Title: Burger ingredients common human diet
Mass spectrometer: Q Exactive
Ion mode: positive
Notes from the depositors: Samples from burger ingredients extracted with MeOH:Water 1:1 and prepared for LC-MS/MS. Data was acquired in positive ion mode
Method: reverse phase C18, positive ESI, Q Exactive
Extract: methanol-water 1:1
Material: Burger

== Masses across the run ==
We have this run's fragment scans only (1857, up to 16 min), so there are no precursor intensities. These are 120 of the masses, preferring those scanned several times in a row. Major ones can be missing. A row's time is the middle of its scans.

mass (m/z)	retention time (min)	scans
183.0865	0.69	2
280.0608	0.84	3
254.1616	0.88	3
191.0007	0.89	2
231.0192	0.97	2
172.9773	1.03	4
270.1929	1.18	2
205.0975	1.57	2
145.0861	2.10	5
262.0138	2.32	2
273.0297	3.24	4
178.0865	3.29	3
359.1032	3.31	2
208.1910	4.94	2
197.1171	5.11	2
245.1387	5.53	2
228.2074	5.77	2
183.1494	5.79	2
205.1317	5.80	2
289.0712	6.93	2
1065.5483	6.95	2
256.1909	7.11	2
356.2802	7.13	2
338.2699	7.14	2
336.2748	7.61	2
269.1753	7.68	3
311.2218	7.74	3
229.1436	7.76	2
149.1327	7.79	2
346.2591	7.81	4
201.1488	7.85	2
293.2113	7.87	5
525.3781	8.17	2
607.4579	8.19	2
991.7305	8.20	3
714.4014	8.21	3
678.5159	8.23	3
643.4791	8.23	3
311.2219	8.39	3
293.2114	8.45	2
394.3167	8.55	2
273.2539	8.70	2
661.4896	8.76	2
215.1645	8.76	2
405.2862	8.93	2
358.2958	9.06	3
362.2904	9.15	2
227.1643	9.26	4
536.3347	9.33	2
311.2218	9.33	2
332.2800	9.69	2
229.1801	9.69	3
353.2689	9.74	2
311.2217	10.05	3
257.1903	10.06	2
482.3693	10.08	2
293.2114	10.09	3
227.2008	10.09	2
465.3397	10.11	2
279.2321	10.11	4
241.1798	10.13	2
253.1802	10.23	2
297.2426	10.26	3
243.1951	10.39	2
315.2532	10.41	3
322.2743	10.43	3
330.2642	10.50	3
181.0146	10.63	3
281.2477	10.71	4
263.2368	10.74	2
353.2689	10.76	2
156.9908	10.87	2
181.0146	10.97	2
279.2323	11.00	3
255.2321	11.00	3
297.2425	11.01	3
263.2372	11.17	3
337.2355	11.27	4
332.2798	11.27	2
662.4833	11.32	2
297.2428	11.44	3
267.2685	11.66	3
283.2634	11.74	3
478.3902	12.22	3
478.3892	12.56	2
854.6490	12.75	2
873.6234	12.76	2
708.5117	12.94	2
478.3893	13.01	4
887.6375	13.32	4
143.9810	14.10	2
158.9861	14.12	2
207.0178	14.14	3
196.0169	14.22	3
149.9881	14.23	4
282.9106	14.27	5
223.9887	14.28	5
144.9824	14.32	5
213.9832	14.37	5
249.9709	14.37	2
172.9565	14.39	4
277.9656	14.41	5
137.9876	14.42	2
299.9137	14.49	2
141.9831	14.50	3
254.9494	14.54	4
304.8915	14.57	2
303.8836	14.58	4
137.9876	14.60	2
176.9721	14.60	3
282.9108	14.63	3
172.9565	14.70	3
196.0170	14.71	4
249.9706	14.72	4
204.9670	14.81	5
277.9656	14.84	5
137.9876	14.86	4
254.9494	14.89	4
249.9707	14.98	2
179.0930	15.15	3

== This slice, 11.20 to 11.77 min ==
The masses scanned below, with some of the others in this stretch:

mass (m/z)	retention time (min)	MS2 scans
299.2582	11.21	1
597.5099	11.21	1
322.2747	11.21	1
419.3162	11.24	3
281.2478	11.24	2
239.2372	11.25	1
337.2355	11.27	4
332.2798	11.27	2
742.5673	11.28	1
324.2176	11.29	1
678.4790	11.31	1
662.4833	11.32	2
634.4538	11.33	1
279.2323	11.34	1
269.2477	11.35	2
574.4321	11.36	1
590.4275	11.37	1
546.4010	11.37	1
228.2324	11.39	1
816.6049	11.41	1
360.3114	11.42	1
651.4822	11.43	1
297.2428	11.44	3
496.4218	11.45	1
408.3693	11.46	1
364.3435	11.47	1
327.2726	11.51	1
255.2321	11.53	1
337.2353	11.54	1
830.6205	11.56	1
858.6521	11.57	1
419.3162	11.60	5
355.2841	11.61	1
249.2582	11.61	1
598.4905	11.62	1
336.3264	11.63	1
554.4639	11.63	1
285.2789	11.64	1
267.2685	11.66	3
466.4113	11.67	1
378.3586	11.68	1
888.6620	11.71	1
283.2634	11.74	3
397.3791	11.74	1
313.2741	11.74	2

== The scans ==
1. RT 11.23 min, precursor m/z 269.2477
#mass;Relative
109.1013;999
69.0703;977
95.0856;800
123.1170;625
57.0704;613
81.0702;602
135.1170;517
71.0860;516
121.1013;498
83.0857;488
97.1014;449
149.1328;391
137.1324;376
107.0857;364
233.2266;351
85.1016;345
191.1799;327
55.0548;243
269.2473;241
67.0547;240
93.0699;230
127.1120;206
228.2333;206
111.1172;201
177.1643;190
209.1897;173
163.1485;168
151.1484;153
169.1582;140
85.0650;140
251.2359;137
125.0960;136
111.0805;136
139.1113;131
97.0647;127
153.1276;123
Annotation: Level 3: related to FA 18:1, with -CH2 (-14.0157 Da). Ion C17H33O2+, neutral C17H32O2. Most simply one CH2 fewer (demethylated form or lower homolog), position undetermined. The scaffold is a hypothesis.
Peak formulas, by exact mass:
- 269.2473 precursor
- 233.2266 C17H29+ (loss of 2 H2O)
- 191.1799 C14H23+
- 153.1276 C10H17O+
- 151.1484 C11H19+
- 139.1113 C9H15O+
- 137.1324 C10H17+
- 135.1170 C10H15+
- 127.1120 C8H15O+
- 125.0960 C8H13O+
- 123.1170 C9H15+
- 121.1013 C9H13+
- 111.1172 C8H15+
- 111.0805 C7H11O+
- 109.1013 C8H13+
- 107.0857 C8H11+
- 97.1014 C7H13+
- 97.0647 C6H9O+
- 95.0856 C7H11+
- 93.0699 C7H9+
- 85.1016 C6H13+
- 85.0650 C5H9O+
- 83.0857 C6H11+
- 81.0702 C6H9+
- 71.0860 C5H11+
- 69.0703 C5H9+
- 67.0547 C5H7+
- 57.0704 C4H9+
- 55.0548 C4H7+

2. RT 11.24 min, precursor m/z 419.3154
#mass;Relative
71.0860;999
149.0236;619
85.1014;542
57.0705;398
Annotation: Formula C26H42O4 ([M+H]+), rings plus double bonds: 6. No structure assigned.
Peak formulas, by exact mass:
- 149.0236 C8H5O3+
- 85.1014 C6H13+
- 71.0860 C5H11+
- 57.0705 C4H9+

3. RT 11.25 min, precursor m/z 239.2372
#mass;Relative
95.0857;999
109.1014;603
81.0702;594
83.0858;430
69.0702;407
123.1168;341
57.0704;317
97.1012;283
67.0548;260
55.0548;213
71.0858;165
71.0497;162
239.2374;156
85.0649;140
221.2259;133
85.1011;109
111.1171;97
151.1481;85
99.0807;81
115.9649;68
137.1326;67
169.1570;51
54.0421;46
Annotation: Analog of FOH 18:2; mass difference -28.0313, -C2H4. Likely C16H30O, observed as [M+H]+. Likely change: C2H4 fewer (chain two carbons shorter).
Peak formulas, by exact mass:
- 239.2374 precursor
- 221.2259 C16H29+ (loss of H2O)
- 137.1326 C10H17+
- 123.1168 C9H15+
- 111.1171 C8H15+
- 109.1014 C8H13+
- 97.1012 C7H13+
- 95.0857 C7H11+
- 85.1011 C6H13+
- 83.0858 C6H11+
- 81.0702 C6H9+
- 71.0858 C5H11+
- 71.0497 C4H7O+
- 69.0702 C5H9+
- 67.0548 C5H7+
- 57.0704 C4H9+
- 55.0548 C4H7+

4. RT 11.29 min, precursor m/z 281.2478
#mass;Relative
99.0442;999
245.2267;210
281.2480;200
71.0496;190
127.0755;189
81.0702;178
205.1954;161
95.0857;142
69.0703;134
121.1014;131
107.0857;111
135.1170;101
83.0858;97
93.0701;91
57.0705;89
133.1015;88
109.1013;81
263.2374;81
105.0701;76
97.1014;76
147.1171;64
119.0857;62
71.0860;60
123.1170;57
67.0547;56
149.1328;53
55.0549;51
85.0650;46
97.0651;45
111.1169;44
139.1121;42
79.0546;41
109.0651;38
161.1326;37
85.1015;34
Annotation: Composition C18H33O2+; not identified further.
Peak formulas, by exact mass:
- 281.2480 precursor
- 263.2374 C18H31O+ (loss of H2O)
- 245.2267 C18H29+ (loss of 2 H2O)
- 205.1954 C15H25+ (loss of C3H8O2)
- 149.1328 C11H17+
- 147.1171 C11H15+
- 139.1121 C9H15O+
- 135.1170 C10H15+
- 133.1015 C10H13+
- 127.0755 C7H11O2+
- 123.1170 C9H15+
- 121.1014 C9H13+
- 119.0857 C9H11+
- 111.1169 C8H15+
- 109.1013 C8H13+
- 107.0857 C8H11+
- 105.0701 C8H9+
- 99.0442 C5H7O2+
- 97.1014 C7H13+
- 97.0651 C6H9O+
- 95.0857 C7H11+
- 93.0701 C7H9+
- 85.0650 C5H9O+
- 83.0858 C6H11+
- 81.0702 C6H9+
- 79.0546 C6H7+
- 71.0860 C5H11+
- 71.0496 C4H7O+
- 69.0703 C5H9+
- 67.0547 C5H7+
- 57.0705 C4H9+
- 55.0549 C4H7+
Structure candidates for C18H32O2 [M+H]+, most likely first:
- octadec-9-ene-2,5-dione, CCCCCCCCC=CCCCC(=O)CCC(C)=O, p=0.06
- none of these, p=0.94

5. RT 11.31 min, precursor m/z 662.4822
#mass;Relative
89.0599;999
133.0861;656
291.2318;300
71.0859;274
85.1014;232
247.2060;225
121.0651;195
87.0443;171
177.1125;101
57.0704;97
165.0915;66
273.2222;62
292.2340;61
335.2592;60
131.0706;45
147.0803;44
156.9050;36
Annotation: C35H68NO10+; most likely C35H64O10 as [M+NH4]+. No structure assigned.
Peak formulas, by exact mass:
- 335.2592 C21H35O3+
- 291.2318 C19H31O2+
- 273.2222 C19H29O+
- 247.2060 C17H27O+
- 165.0915 C10H13O2+
- 147.0803 C10H11O+
- 131.0706 C6H11O3+
- 121.0651 C8H9O+
- 87.0443 C4H7O2+
- 85.1014 C6H13+
- 71.0859 C5H11+
- 57.0704 C4H9+
Structure candidates for C35H64O10 [M+NH4]+, most likely first:
- CCCCCCCCCc1ccc(OCCOCCOCCOCCOCCOCCOCCOCCOCCOCC)cc1, p=0.14
- CCCCCCCCCCCc1ccc(OCCOCCOCCOCCOCCOCCOCCOCCOCCO)cc1 (in silico), p=0.05
- none of these, p=0.81

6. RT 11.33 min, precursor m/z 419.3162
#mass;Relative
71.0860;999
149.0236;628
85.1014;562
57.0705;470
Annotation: Best formula C26H42O4 as [M+H]+; not identified further.
Peak formulas, by exact mass:
- 149.0236 C8H5O3+
- 85.1014 C6H13+
- 71.0860 C5H11+
- 57.0705 C4H9+

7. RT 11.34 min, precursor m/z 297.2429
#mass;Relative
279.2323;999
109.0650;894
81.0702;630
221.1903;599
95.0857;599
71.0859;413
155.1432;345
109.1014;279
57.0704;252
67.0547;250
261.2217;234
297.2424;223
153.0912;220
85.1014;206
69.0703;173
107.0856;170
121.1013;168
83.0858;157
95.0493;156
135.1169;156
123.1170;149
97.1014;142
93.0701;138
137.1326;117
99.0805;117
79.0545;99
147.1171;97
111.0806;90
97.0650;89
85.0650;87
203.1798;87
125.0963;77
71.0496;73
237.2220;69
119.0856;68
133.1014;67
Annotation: Composition C18H33O3+; not identified further.
Peak formulas, by exact mass:
- 297.2424 precursor
- 279.2323 C18H31O2+ (loss of H2O)
- 261.2217 C18H29O+ (loss of 2 H2O)
- 237.2220 C16H29O+ (loss of C2H4O2)
- 221.1903 C15H25O+ (loss of C3H8O2)
- 203.1798 C15H23+
- 155.1432 C10H19O+
- 153.0912 C9H13O2+
- 147.1171 C11H15+
- 137.1326 C10H17+
- 135.1169 C10H15+
- 133.1014 C10H13+
- 125.0963 C8H13O+
- 123.1170 C9H15+
- 121.1013 C9H13+
- 119.0856 C9H11+
- 111.0806 C7H11O+
- 109.1014 C8H13+
- 109.0650 C7H9O+
- 107.0856 C8H11+
- 99.0805 C6H11O+
- 97.1014 C7H13+
- 97.0650 C6H9O+
- 95.0857 C7H11+
- 95.0493 C6H7O+
- 93.0701 C7H9+
- 85.1014 C6H13+
- 85.0650 C5H9O+
- 83.0858 C6H11+
- 81.0702 C6H9+
- 79.0545 C6H7+
- 71.0859 C5H11+
- 71.0496 C4H7O+
- 69.0703 C5H9+
- 67.0547 C5H7+
- 57.0704 C4H9+

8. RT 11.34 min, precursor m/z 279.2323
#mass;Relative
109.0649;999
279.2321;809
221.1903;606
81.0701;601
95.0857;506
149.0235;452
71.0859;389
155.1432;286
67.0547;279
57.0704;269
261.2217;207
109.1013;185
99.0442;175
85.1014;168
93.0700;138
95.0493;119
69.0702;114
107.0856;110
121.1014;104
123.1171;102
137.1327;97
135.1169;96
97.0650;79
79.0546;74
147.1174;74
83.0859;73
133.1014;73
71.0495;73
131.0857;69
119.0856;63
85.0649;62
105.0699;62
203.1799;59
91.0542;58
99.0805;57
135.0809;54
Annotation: Composition C18H31O2+; not identified further.
Peak formulas, by exact mass:
- 279.2321 precursor
- 261.2217 C18H29O+ (loss of H2O)
- 221.1903 C15H25O+ (loss of C3H6O)
- 203.1799 C15H23+ (loss of C3H8O2)
- 155.1432 C10H19O+
- 147.1174 C11H15+
- 137.1327 C10H17+
- 135.1169 C10H15+
- 135.0809 C9H11O+
- 133.1014 C10H13+
- 131.0857 C10H11+
- 123.1171 C9H15+
- 121.1014 C9H13+
- 119.0856 C9H11+
- 109.1013 C8H13+
- 109.0649 C7H9O+
- 107.0856 C8H11+
- 105.0699 C8H9+
- 99.0805 C6H11O+
- 99.0442 C5H7O2+
- 97.0650 C6H9O+
- 95.0857 C7H11+
- 95.0493 C6H7O+
- 93.0700 C7H9+
- 91.0542 C7H7+
- 85.1014 C6H13+
- 85.0649 C5H9O+
- 83.0859 C6H11+
- 81.0701 C6H9+
- 79.0546 C6H7+
- 71.0859 C5H11+
- 71.0495 C4H7O+
- 69.0702 C5H9+
- 67.0547 C5H7+
- 57.0704 C4H9+

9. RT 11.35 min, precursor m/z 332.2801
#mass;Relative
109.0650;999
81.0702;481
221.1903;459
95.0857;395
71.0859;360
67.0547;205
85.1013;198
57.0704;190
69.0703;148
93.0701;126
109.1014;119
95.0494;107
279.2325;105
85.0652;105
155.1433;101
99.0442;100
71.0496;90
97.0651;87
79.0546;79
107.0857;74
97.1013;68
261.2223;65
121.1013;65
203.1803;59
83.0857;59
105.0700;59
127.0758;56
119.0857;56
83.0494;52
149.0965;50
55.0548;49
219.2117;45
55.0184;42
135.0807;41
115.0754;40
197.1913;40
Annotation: C18H38NO4+; most likely C18H34O4 as [M+NH4]+. No structure assigned.
Peak formulas, by exact mass:
- 279.2325 C18H31O2+ (loss of 2 H2O + NH3)
- 261.2223 C18H29O+
- 221.1903 C15H25O+
- 219.2117 C16H27+
- 203.1803 C15H23+
- 155.1433 C10H19O+
- 149.0965 C10H13O+
- 135.0807 C9H11O+
- 127.0758 C7H11O2+
- 121.1013 C9H13+
- 119.0857 C9H11+
- 115.0754 C6H11O2+
- 109.1014 C8H13+
- 109.0650 C7H9O+
- 107.0857 C8H11+
- 105.0700 C8H9+
- 99.0442 C5H7O2+
- 97.1013 C7H13+
- 97.0651 C6H9O+
- 95.0857 C7H11+
- 95.0494 C6H7O+
- 93.0701 C7H9+
- 85.1013 C6H13+
- 85.0652 C5H9O+
- 83.0857 C6H11+
- 83.0494 C5H7O+
- 81.0702 C6H9+
- 79.0546 C6H7+
- 71.0859 C5H11+
- 71.0496 C4H7O+
- 69.0703 C5H9+
- 67.0547 C5H7+
- 57.0704 C4H9+
- 55.0548 C4H7+
- 55.0184 C3H3O+

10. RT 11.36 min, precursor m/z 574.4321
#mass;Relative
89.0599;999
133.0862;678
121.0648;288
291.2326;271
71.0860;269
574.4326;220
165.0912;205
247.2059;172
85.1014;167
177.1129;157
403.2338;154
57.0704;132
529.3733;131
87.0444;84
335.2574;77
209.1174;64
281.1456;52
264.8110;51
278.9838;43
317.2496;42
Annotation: Composition C31H60NO8+; not identified further.
Peak formulas, by exact mass:
- 574.4326 precursor
- 529.3733 C29H53O8+ (loss of C2H7N)
- 403.2338 C20H35O8+
- 291.2326 C19H31O2+
- 247.2059 C17H27O+
- 209.1174 C12H17O3+
- 165.0912 C10H13O2+
- 121.0648 C8H9O+
- 87.0444 C4H7O2+
- 85.1014 C6H13+
- 71.0860 C5H11+
- 57.0704 C4H9+

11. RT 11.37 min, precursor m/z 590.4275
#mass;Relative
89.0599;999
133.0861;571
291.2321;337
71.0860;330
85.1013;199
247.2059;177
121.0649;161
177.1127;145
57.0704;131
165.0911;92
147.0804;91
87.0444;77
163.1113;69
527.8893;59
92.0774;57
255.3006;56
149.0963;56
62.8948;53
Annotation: C31H60NO9+; most likely C31H56O9 as [M+NH4]+. No structure assigned. Likely class: Phenol ethers.
Peak formulas, by exact mass:
- 291.2321 C19H31O2+
- 247.2059 C17H27O+
- 165.0911 C10H13O2+
- 163.1113 C11H15O+
- 149.0963 C10H13O+
- 147.0804 C10H11O+
- 121.0649 C8H9O+
- 87.0444 C4H7O2+
- 85.1013 C6H13+
- 71.0860 C5H11+
- 57.0704 C4H9+
Structure candidates for C31H56O9 [M+NH4]+, most likely first:
- CCCCCCCCCc1ccc(OCCOCCOCCOCCOCCOCCOCCOCCO)cc1, p=0.42
- CCCCCCC(C)(C)c1ccc(OCCOCCOCCOCCOCCOCCOCCOCCO)cc1, p=0.07
- CCC(C)CCC(CC)c1ccc(OCCOCCOCCOCCOCCOCCOCCOCCO)cc1, p=0.03
- none of these, p=0.48

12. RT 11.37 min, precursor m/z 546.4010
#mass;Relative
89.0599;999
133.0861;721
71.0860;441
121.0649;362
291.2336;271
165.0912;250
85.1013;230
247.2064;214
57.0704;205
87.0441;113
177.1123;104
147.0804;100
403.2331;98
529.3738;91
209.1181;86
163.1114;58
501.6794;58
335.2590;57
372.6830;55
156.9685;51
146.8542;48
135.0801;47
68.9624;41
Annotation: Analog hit: Nonoxynol-9 | CCCCCCCCCc1ccc(OCCOCCOCCOCCOCCOCCOCCOCCOCCO)cc1 | [M+NH4]+ | delta -88.0524 | -C4H8O2. Likely C29H52O8, observed as [M+NH4]+. Treat the relationship as a lead only.
Peak formulas, by exact mass:
- 529.3738 C29H53O8+ (loss of NH3)
- 403.2331 C20H35O8+
- 247.2064 C17H27O+
- 209.1181 C12H17O3+
- 165.0912 C10H13O2+
- 163.1114 C11H15O+
- 147.0804 C10H11O+
- 135.0801 C9H11O+
- 121.0649 C8H9O+
- 87.0441 C4H7O2+
- 85.1013 C6H13+
- 71.0860 C5H11+
- 57.0704 C4H9+

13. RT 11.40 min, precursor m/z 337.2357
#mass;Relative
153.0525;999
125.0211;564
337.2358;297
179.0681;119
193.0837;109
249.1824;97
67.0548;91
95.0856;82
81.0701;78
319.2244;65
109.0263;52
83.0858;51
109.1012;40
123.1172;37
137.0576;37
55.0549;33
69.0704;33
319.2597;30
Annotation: Elutes with scan 9, and the two masses fit one molecule, C18H34O4, as [M+NH4]+ there and [M+Na]+ here. The ion is then C18H34NaO4+.
Peak formulas, by exact mass:
- 337.2358 precursor
- 319.2244 C18H32NaO3+ (loss of H2O)
- 249.1824 C14H26NaO2+ (loss of C4H8O2)
- 193.0837 C9H14NaO3+
- 179.0681 C8H12NaO3+
- 153.0525 C6H10NaO3+
- 125.0211 C4H6NaO3+
- 109.1012 C8H13+
- 109.0263 C4H6NaO2+
- 95.0856 C7H11+
- 83.0858 C6H11+
- 81.0701 C6H9+
- 67.0548 C5H7+

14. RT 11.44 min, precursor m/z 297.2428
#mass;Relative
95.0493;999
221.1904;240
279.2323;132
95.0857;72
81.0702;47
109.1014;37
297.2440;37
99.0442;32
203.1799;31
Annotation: Composition C18H33O3+; not identified further.
Peak formulas, by exact mass:
- 297.2440 precursor
- 279.2323 C18H31O2+ (loss of H2O)
- 221.1904 C15H25O+ (loss of C3H8O2)
- 95.0857 C7H11+
- 95.0493 C6H7O+
- 81.0702 C6H9+

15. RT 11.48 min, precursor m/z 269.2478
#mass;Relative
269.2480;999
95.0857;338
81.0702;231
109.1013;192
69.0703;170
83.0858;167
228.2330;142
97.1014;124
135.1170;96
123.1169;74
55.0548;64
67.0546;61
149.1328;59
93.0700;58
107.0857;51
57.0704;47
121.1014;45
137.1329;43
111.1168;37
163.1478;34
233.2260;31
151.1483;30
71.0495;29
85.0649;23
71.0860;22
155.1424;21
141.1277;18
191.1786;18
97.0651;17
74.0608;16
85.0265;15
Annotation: Composition C17H33O2+; not identified further.
Peak formulas, by exact mass:
- 269.2480 precursor
- 233.2260 C17H29+ (loss of 2 H2O)
- 155.1424 C10H19O+
- 151.1483 C11H19+
- 141.1277 C9H17O+
- 137.1329 C10H17+
- 135.1170 C10H15+
- 123.1169 C9H15+
- 121.1014 C9H13+
- 111.1168 C8H15+
- 109.1013 C8H13+
- 107.0857 C8H11+
- 97.1014 C7H13+
- 97.0651 C6H9O+
- 95.0857 C7H11+
- 93.0700 C7H9+
- 85.0649 C5H9O+
- 83.0858 C6H11+
- 81.0702 C6H9+
- 71.0860 C5H11+
- 71.0495 C4H7O+
- 69.0703 C5H9+
- 67.0546 C5H7+
- 57.0704 C4H9+
- 55.0548 C4H7+

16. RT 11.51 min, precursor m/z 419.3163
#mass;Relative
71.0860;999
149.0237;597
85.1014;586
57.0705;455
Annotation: Ion C26H43O4+; neutral C26H42O4, RDBE 6; structure open.
Peak formulas, by exact mass:
- 149.0237 C8H5O3+
- 85.1014 C6H13+
- 71.0860 C5H11+
- 57.0705 C4H9+

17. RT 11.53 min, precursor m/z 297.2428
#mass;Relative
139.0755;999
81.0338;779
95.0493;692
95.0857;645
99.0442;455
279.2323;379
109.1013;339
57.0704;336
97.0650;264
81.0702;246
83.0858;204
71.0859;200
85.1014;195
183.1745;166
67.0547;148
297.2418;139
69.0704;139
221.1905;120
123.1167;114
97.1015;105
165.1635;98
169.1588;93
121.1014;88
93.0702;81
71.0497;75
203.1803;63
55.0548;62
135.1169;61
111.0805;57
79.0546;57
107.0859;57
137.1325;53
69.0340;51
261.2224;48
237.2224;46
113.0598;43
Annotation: Composition C18H33O3+; not identified further.
Peak formulas, by exact mass:
- 297.2418 precursor
- 279.2323 C18H31O2+ (loss of H2O)
- 261.2224 C18H29O+ (loss of 2 H2O)
- 237.2224 C16H29O+ (loss of C2H4O2)
- 221.1905 C15H25O+ (loss of C3H8O2)
- 203.1803 C15H23+
- 183.1745 C12H23O+
- 169.1588 C11H21O+
- 165.1635 C12H21+
- 139.0755 C8H11O2+
- 137.1325 C10H17+
- 135.1169 C10H15+
- 123.1167 C9H15+
- 121.1014 C9H13+
- 113.0598 C6H9O2+
- 111.0805 C7H11O+
- 109.1013 C8H13+
- 107.0859 C8H11+
- 99.0442 C5H7O2+
- 97.1015 C7H13+
- 97.0650 C6H9O+
- 95.0857 C7H11+
- 95.0493 C6H7O+
- 93.0702 C7H9+
- 85.1014 C6H13+
- 83.0858 C6H11+
- 81.0702 C6H9+
- 81.0338 C5H5O+
- 79.0546 C6H7+
- 71.0859 C5H11+
- 71.0497 C4H7O+
- 69.0704 C5H9+
- 69.0340 C4H5O+
- 67.0547 C5H7+
- 57.0704 C4H9+
- 55.0548 C4H7+

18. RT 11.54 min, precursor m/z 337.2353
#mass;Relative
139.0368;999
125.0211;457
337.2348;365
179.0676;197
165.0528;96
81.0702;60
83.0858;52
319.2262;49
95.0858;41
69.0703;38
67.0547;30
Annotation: Composition C18H34NaO4+; not identified further. This ion alone may not settle the call.
Peak formulas, by exact mass:
- 337.2348 precursor
- 179.0676 C8H12NaO3+
- 165.0528 C7H10NaO3+
- 139.0368 C5H8NaO3+
- 125.0211 C4H6NaO3+
- 95.0858 C7H11+
- 83.0858 C6H11+
- 81.0702 C6H9+

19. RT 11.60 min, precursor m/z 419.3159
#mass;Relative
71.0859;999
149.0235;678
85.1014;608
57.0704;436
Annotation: Formula only (level 4): C26H42O4, [M+H]+.
Peak formulas, by exact mass:
- 149.0235 C8H5O3+
- 85.1014 C6H13+
- 71.0859 C5H11+
- 57.0704 C4H9+

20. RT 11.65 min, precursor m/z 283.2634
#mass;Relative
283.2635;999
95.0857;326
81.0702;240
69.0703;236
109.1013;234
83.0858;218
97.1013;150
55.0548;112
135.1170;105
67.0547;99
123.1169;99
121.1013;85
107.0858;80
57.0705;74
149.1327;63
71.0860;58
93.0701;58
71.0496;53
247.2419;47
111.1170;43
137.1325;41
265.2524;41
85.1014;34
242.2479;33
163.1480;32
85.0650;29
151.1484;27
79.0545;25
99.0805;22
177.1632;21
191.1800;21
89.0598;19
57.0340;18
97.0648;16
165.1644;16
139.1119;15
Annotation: C18H35O2+; most likely C18H34O2 as [M+H]+. No structure assigned.
Peak formulas, by exact mass:
- 283.2635 precursor
- 265.2524 C18H33O+ (loss of H2O)
- 247.2419 C18H31+ (loss of 2 H2O)
- 165.1644 C12H21+
- 151.1484 C11H19+
- 149.1327 C11H17+
- 139.1119 C9H15O+
- 137.1325 C10H17+
- 135.1170 C10H15+
- 123.1169 C9H15+
- 121.1013 C9H13+
- 111.1170 C8H15+
- 109.1013 C8H13+
- 107.0858 C8H11+
- 99.0805 C6H11O+
- 97.1013 C7H13+
- 97.0648 C6H9O+
- 95.0857 C7H11+
- 93.0701 C7H9+
- 85.1014 C6H13+
- 85.0650 C5H9O+
- 83.0858 C6H11+
- 81.0702 C6H9+
- 79.0545 C6H7+
- 71.0860 C5H11+
- 71.0496 C4H7O+
- 69.0703 C5H9+
- 67.0547 C5H7+
- 57.0705 C4H9+
- 57.0340 C3H5O+
- 55.0548 C4H7+

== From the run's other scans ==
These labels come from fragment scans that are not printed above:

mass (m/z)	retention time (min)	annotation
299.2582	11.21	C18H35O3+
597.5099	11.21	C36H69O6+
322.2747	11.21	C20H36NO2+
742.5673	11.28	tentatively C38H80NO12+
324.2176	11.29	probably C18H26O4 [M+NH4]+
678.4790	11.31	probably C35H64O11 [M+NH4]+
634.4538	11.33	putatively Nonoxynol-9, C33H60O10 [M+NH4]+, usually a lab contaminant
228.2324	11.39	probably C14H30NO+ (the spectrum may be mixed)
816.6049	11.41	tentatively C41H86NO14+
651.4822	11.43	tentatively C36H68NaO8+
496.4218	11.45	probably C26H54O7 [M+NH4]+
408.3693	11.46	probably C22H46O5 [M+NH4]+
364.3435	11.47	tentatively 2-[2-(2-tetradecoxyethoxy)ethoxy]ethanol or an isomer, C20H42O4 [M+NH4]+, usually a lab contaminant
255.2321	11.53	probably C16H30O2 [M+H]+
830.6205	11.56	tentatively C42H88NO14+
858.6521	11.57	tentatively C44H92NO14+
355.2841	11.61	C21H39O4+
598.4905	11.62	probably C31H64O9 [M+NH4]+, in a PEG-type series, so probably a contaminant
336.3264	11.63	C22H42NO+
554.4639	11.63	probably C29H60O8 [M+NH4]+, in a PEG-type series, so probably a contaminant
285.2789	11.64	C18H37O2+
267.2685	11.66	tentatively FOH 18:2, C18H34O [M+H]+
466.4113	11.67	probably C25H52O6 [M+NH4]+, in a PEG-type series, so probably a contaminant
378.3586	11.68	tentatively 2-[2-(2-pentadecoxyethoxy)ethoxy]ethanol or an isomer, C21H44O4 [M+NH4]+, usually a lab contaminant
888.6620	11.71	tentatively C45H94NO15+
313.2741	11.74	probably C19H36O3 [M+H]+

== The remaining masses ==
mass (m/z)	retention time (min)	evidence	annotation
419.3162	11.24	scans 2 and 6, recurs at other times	probably C26H42O4 [M+H]+ (perhaps background, or a peak's tail)
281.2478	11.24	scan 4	C18H33O2+
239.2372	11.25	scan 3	probably C16H30O [M+H]+
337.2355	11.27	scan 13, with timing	probably [M+Na]+ of the molecule that gives 332.2798 (C18H34O4)
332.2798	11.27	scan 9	probably C18H34O4 [M+NH4]+
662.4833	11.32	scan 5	probably C35H64O10 [M+NH4]+
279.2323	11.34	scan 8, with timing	probably [M+H-2H2O]+ of the molecule that gives 332.2798 (C18H34O4)
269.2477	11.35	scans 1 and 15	C17H33O2+
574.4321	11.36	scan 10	C31H60NO8+
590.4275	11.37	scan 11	probably C31H56O9 [M+NH4]+
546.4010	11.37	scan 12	probably C29H52O8 [M+NH4]+
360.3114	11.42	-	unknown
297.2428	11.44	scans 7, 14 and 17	C18H33O3+
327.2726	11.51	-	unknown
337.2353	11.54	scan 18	probably C18H34NaO4+
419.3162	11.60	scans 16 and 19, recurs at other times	probably C26H42O4 [M+H]+ (perhaps background, or a peak's tail)
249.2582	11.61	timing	probably [M+H-H2O]+ of the molecule that gives 267.2685 (tentatively FOH 18:2)
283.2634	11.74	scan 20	probably C18H34O2 [M+H]+
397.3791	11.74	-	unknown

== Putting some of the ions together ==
- At 11.27 min, 3 masses probably come from one molecule, C18H34O4: 332.2798 [M+NH4]+, 337.2355 [M+Na]+ and 279.2323 [M+H-2H2O]+.
- At 11.66 min, 2 masses probably come from one molecule, tentatively FOH 18:2 (C18H34O): 267.2685 [M+H]+ and 249.2582 [M+H-H2O]+.